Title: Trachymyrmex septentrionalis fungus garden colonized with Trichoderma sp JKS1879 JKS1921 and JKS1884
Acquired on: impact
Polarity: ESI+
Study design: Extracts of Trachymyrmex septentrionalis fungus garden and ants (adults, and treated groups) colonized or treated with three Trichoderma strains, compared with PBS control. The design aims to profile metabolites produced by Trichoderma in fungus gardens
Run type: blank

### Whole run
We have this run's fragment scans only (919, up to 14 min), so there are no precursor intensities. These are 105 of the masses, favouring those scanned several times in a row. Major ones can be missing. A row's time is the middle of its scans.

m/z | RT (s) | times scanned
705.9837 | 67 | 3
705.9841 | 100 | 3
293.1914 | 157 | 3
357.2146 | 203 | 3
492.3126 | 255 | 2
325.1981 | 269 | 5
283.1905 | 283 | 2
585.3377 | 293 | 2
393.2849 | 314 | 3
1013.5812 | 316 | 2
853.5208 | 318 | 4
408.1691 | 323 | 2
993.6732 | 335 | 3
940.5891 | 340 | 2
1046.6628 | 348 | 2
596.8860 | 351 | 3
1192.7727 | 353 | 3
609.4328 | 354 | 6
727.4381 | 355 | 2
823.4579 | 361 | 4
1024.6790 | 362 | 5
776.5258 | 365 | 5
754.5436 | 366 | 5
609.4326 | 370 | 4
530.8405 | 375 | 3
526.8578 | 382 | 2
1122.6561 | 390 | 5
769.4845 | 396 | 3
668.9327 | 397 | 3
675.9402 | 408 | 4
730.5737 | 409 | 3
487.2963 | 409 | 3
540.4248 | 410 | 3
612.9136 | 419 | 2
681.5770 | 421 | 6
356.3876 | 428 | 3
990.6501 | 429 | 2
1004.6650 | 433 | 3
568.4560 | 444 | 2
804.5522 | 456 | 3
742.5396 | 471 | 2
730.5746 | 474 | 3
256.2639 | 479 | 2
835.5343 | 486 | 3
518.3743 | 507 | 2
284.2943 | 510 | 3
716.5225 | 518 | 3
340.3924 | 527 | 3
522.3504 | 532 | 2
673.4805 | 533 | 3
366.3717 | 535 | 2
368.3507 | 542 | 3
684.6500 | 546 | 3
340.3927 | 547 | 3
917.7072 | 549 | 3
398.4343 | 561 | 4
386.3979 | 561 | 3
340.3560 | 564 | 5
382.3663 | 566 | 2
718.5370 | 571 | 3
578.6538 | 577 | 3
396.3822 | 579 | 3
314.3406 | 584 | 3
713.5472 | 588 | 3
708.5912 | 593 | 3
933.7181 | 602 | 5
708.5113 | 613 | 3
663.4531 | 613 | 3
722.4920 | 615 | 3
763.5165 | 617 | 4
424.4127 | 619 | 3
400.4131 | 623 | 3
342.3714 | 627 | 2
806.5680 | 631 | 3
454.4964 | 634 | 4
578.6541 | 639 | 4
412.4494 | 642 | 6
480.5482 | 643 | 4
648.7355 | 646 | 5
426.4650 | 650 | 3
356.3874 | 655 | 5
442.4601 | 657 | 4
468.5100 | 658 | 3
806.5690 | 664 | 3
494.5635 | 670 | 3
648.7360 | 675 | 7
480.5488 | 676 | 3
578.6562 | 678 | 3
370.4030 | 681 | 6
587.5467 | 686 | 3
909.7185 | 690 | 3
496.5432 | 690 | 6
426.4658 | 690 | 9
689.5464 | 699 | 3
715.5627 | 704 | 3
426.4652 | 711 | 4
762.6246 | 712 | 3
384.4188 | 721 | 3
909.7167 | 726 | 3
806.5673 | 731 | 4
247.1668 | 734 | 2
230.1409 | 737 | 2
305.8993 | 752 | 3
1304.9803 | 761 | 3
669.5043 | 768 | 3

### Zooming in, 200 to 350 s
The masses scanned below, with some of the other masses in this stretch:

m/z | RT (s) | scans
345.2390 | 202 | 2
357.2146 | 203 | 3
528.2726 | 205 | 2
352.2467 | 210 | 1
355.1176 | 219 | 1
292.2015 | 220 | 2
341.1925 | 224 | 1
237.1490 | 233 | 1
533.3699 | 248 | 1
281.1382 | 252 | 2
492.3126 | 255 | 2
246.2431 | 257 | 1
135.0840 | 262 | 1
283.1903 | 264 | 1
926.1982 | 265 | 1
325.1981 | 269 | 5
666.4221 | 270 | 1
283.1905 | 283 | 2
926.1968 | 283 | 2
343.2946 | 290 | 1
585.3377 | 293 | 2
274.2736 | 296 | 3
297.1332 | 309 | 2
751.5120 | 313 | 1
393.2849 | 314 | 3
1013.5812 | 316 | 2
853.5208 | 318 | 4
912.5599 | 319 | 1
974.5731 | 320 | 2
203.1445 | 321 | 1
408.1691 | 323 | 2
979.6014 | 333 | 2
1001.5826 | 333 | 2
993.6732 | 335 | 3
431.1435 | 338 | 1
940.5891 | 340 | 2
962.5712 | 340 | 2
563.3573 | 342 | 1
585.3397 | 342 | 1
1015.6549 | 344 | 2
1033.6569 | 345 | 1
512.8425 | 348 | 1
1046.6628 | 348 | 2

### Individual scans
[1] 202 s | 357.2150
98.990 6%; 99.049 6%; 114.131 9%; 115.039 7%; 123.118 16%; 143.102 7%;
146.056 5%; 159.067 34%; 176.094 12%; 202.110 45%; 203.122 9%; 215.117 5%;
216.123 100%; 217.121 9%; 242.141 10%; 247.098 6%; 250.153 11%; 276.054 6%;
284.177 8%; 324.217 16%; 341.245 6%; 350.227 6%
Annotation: Fragments with one fitting formula: 123.118 C9H15+. No confident formula. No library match.

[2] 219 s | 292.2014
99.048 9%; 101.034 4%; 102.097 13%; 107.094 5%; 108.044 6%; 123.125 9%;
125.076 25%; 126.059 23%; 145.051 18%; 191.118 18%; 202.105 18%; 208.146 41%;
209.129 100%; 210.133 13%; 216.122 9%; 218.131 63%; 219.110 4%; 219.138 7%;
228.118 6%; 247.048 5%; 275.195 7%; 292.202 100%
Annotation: C16H26N3O2+; most likely C16H25N3O2 as [M+H]+. No structure assigned. (p = 0.95). Class: Organonitrogen compounds.
Peaks:
- 292.202 C16H26N3O2+ (precursor)
- 209.129 C11H17N2O2+
- 208.146 C11H18N3O+
- 191.118 C11H15N2O+
- 108.044 C6H6NO+
Ranked candidates for C16H25N3O2 [M+H]+:
- Cc1cc(NC(=O)C(C)(C)C)ncc1NC(=O)C(C)(C)C: 0.16
- Cc1cnc(NC(=O)C(C)(C)C)cc1NC(=O)C(C)(C)C (in silico): 0.04
- not listed: 0.80

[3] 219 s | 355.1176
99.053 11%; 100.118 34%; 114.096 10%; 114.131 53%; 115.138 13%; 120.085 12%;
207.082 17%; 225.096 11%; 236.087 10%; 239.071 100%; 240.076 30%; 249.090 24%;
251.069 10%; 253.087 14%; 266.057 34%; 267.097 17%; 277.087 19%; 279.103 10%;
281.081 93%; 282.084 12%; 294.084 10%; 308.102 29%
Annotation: C20H19O6+; most likely C20H18O6 as [M+H]+. No structure assigned. (p = 0.92).
Peaks:
- 281.081 C17H13O4+
- 279.103 C18H15O3+
- 277.087 C18H13O3+
- 266.057 C16H10O4+•
- 253.087 C16H13O3+
- 239.071 C15H11O3+
- 207.082 C15H11O+
Ranked candidates for C20H18O6 [M+H]+:
- Viridiol, COC1C(O)c2coc3c2C(C)(c2ccc4c(c2C3=O)CCC4=O)C1O: 0.38
- B-norviridiol lactone, COC1C(O)c2coc(=O)c3c2C(C)(c2ccc4c(c2-3)CCC4=O)C1O: 0.06
- not listed: 0.56

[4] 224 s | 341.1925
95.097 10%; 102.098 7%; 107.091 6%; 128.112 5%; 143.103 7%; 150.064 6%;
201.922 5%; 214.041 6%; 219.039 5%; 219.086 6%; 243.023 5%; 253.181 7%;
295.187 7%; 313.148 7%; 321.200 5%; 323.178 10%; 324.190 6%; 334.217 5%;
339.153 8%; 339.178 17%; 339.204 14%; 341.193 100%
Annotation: Ion formula probably C16H30NaO6+. This scan alone may not settle the call.

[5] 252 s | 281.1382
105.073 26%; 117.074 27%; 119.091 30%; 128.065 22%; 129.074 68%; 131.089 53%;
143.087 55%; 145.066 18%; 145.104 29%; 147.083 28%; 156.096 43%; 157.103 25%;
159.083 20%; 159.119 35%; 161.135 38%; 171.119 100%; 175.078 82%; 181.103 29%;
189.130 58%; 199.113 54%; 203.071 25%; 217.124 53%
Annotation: Losses from the precursor: CH2O2 + H2O to 217.124. Fragments with one fitting formula: 159.119 C12H15+, 157.103 C12H13+, 143.087 C11H11+. No confident formula. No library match.

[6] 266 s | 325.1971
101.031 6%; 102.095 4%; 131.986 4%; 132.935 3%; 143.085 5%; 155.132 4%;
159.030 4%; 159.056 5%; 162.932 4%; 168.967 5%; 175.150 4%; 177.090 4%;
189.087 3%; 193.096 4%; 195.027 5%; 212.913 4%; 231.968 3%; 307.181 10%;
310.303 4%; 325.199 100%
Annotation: Ion formula probably C16H30NaO5+. This scan alone may not settle the call.

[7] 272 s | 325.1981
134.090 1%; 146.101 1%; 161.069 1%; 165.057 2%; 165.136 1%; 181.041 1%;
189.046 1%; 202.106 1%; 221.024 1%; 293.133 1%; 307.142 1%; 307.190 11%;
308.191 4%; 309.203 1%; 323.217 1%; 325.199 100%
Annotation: Ion formula probably C16H30NaO5+. (p = 0.73).
Peaks:
- 325.199 C16H30NaO5+ (precursor)
- 307.190 C16H28NaO4+

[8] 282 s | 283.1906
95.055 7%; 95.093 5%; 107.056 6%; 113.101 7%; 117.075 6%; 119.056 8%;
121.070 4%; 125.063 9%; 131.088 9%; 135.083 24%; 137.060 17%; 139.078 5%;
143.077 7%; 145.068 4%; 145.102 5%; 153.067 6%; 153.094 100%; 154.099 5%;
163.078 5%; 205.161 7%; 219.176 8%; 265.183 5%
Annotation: Ion formula C16H27O4+; adduct and structure open. Some main peaks are unassigned, so the spectrum may be mixed.

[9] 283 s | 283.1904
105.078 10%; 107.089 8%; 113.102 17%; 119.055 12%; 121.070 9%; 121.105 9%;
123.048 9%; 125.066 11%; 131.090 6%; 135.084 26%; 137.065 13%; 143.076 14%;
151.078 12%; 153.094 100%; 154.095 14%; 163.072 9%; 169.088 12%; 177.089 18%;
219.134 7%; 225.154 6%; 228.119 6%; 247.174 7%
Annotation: Ion formula C16H27O4+; adduct and structure open. Some main peaks are unassigned, so the spectrum may be mixed.

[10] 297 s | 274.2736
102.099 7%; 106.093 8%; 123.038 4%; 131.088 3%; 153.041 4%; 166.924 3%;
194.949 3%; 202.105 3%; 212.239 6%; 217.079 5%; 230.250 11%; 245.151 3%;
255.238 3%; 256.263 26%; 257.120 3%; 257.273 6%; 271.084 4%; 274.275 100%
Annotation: C16H36NO2+; most likely C16H35NO2 as [M+H]+. No structure assigned. (p = 0.82).
Peaks:
- 274.275 C16H36NO2+ (precursor)
- 256.263 C16H34NO+
- 230.250 C14H32NO+
- 212.239 C14H30N+

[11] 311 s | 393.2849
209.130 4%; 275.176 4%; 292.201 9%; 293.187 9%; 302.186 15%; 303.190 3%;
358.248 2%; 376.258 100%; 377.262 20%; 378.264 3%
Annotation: Ion formula probably C21H37N4O3+. Another ion of the same compound would help confirm this.

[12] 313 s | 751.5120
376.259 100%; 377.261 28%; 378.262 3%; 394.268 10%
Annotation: Ion formula probably C42H67N6O6+. Another ion of the same compound would help confirm this. (p = 0.72).
Peaks:
- 394.268 C16H36N5O6+

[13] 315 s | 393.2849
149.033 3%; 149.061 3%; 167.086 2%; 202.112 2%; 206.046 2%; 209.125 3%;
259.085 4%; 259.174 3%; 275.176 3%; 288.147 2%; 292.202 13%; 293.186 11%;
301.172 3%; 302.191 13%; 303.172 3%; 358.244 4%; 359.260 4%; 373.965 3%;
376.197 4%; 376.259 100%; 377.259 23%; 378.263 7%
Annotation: [M+NH4]+ of C21H33N3O3; best candidate, uncertain: CC(C)(C)C(=O)Nc1cc(NC(=O)C(C)(C)C)cc(NC(=O)C(C)(C)C)c1. (p = 0.64). Class: Benzene and substituted derivatives.
Peaks:
- 377.259 C20H33N4O3+
- 376.259 C21H34N3O3+
- 302.191 C19H26O3+•
- 293.186 C16H25N2O3+
- 292.202 C16H26N3O2+
Ranked candidates for C21H33N3O3 [M+NH4]+:
- CC(C)(C)C(=O)Nc1cc(NC(=O)C(C)(C)C)cc(NC(=O)C(C)(C)C)c1: 0.64
- N-[3,5-bis(2-methylbutanoylamino)phenyl]-2-methylbutanamide, CCC(C)C(=O)Nc1cc(NC(=O)C(C)CC)cc(NC(=O)C(C)CC)c1: 0.05
- not listed: 0.31

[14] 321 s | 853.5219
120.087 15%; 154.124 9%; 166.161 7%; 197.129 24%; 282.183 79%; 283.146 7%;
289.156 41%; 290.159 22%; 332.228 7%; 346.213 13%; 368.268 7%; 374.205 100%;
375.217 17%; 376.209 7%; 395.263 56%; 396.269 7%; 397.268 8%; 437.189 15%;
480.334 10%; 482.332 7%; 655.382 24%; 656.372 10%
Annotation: Fragments with one fitting formula: 166.161 C11H20N+, 154.124 C9H16NO+. No confident formula. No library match.

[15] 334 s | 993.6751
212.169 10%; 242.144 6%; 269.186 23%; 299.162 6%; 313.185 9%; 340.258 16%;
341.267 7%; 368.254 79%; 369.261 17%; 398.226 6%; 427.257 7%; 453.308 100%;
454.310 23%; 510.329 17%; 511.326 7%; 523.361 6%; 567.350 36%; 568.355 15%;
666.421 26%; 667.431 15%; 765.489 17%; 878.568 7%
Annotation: C49H89N10O11+; most likely C49H88N10O11 as [M+H]+. No structure assigned. (p = 0.76).
Peaks:
- 878.568 C44H76N7O11+
- 341.267 C16H33N6O2+

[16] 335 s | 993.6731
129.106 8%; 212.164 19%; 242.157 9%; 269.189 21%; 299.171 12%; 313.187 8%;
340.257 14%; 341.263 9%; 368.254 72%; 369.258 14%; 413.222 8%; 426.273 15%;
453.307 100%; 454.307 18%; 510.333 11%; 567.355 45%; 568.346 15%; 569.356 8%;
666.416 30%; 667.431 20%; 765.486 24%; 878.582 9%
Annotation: C49H89N10O11+; most likely C49H88N10O11 as [M+H]+. No structure assigned. (p = 0.77).
Peaks:
- 269.189 C14H25N2O3+
- 212.164 C8H18N7+

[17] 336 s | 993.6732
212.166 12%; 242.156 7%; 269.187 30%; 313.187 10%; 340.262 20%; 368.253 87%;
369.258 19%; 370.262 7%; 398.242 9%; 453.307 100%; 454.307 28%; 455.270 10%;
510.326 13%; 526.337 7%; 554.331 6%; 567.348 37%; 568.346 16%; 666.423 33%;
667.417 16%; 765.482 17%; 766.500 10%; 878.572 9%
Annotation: C49H89N10O11+; most likely C49H88N10O11 as [M+H]+. No structure assigned. (p = 0.77).
Peaks:
- 878.572 C43H76N9O10+
- 766.500 C39H68N5O10+
- 340.262 C18H34N3O3+
- 242.156 C16H20NO+
- 212.166 C12H22NO2+

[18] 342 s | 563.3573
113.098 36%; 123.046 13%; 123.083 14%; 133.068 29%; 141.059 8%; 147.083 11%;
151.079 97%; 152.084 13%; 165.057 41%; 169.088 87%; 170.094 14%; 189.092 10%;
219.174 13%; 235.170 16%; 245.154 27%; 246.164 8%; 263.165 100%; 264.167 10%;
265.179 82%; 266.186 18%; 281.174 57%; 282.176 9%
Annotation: Ion formula C32H51O8+; adduct and structure open. (p = 0.95).
Peaks:
- 281.174 C16H25O4+
- 265.179 C16H25O3+
- 263.165 C16H23O3+
- 245.154 C16H21O2+
- 235.170 C15H23O2+
- 219.174 C15H23O+
- 189.092 C12H13O2+
- 169.088 C9H13O3+

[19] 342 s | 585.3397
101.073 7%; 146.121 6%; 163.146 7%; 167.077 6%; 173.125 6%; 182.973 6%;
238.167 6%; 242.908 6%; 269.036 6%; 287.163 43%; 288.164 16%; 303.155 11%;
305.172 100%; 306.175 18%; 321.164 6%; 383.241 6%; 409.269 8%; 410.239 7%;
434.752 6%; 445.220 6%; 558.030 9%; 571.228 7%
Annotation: Ion formula C32H50NaO8+; adduct and structure open. Another ion of the same compound would help confirm this. (p = 0.93).
Peaks:
- 445.220 C23H34NaO7+
- 383.241 C19H36NaO6+
- 305.172 C16H26NaO4+
- 287.163 C16H24NaO3+

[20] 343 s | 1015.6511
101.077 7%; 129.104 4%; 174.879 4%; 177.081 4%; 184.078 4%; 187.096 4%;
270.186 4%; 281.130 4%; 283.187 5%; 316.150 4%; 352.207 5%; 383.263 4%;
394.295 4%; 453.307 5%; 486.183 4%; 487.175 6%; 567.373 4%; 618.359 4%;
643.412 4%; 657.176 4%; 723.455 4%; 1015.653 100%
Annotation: Ion formula probably C49H88N10NaO11+. Another ion of the same compound would help confirm this. (p = 0.71).
Peaks:
- 1015.653 C49H88N10NaO11+ (precursor)
- 184.078 C12H10NO+

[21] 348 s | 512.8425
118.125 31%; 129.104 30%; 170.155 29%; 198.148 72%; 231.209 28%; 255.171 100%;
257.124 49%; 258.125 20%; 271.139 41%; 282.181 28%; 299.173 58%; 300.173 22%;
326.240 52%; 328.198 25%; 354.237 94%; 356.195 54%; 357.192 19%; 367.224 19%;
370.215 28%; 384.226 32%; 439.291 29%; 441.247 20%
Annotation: Fragments with one fitting formula: 129.104 C6H13N2O+. No confident formula. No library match.

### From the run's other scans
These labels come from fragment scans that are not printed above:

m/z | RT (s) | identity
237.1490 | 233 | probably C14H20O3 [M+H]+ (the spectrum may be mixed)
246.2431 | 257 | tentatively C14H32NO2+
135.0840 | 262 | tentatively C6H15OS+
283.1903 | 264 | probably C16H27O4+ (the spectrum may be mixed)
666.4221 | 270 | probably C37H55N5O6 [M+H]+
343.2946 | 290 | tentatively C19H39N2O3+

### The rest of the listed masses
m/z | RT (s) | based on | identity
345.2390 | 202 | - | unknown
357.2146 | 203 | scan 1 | unknown
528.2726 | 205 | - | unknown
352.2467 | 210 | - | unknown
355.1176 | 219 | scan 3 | probably C20H18O6 [M+H]+
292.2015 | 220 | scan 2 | probably C16H25N3O2 [M+H]+
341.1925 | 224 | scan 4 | tentatively C16H30NaO6+
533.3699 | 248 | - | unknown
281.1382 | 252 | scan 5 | unknown
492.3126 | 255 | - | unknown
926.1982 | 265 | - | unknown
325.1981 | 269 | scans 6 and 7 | tentatively C16H30NaO5+
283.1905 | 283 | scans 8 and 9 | probably C16H27O4+ (the spectrum may be mixed)
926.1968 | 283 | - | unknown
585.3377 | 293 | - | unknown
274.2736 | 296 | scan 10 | probably C16H35NO2 [M+H]+
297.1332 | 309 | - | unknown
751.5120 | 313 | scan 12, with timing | probably [2M+H]+ of the molecule that gives 393.2849 (C21H33N3O3), usually a lab contaminant
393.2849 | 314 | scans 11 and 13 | tentatively CC(C)(C)C(=O)Nc1cc(NC(=O)C(C)(C)C)cc(NC(=O)C(C)(C)C)c1, C21H33N3O3 [M+NH4]+, usually a lab contaminant
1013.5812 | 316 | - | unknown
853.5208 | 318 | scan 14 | unknown
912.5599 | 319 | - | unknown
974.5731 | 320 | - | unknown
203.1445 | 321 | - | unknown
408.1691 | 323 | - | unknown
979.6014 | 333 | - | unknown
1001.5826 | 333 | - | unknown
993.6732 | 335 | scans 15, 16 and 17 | probably C49H88N10O11 [M+H]+
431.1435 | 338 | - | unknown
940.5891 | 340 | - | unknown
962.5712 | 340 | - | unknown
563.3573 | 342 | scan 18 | C32H51O8+
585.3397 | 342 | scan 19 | probably C32H50NaO8+
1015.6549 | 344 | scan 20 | tentatively C49H88N10NaO11+
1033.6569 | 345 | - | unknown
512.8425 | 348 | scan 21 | unknown
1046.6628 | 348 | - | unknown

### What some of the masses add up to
- At 314 s, 2 masses probably come from one molecule, tentatively CC(C)(C)C(=O)Nc1cc(NC(=O)C(C)(C)C)cc(NC(=O)C(C)(C)C)c1 (C21H33N3O3), usually a lab contaminant: 393.2849 [M+NH4]+ and 751.5120 [2M+H]+.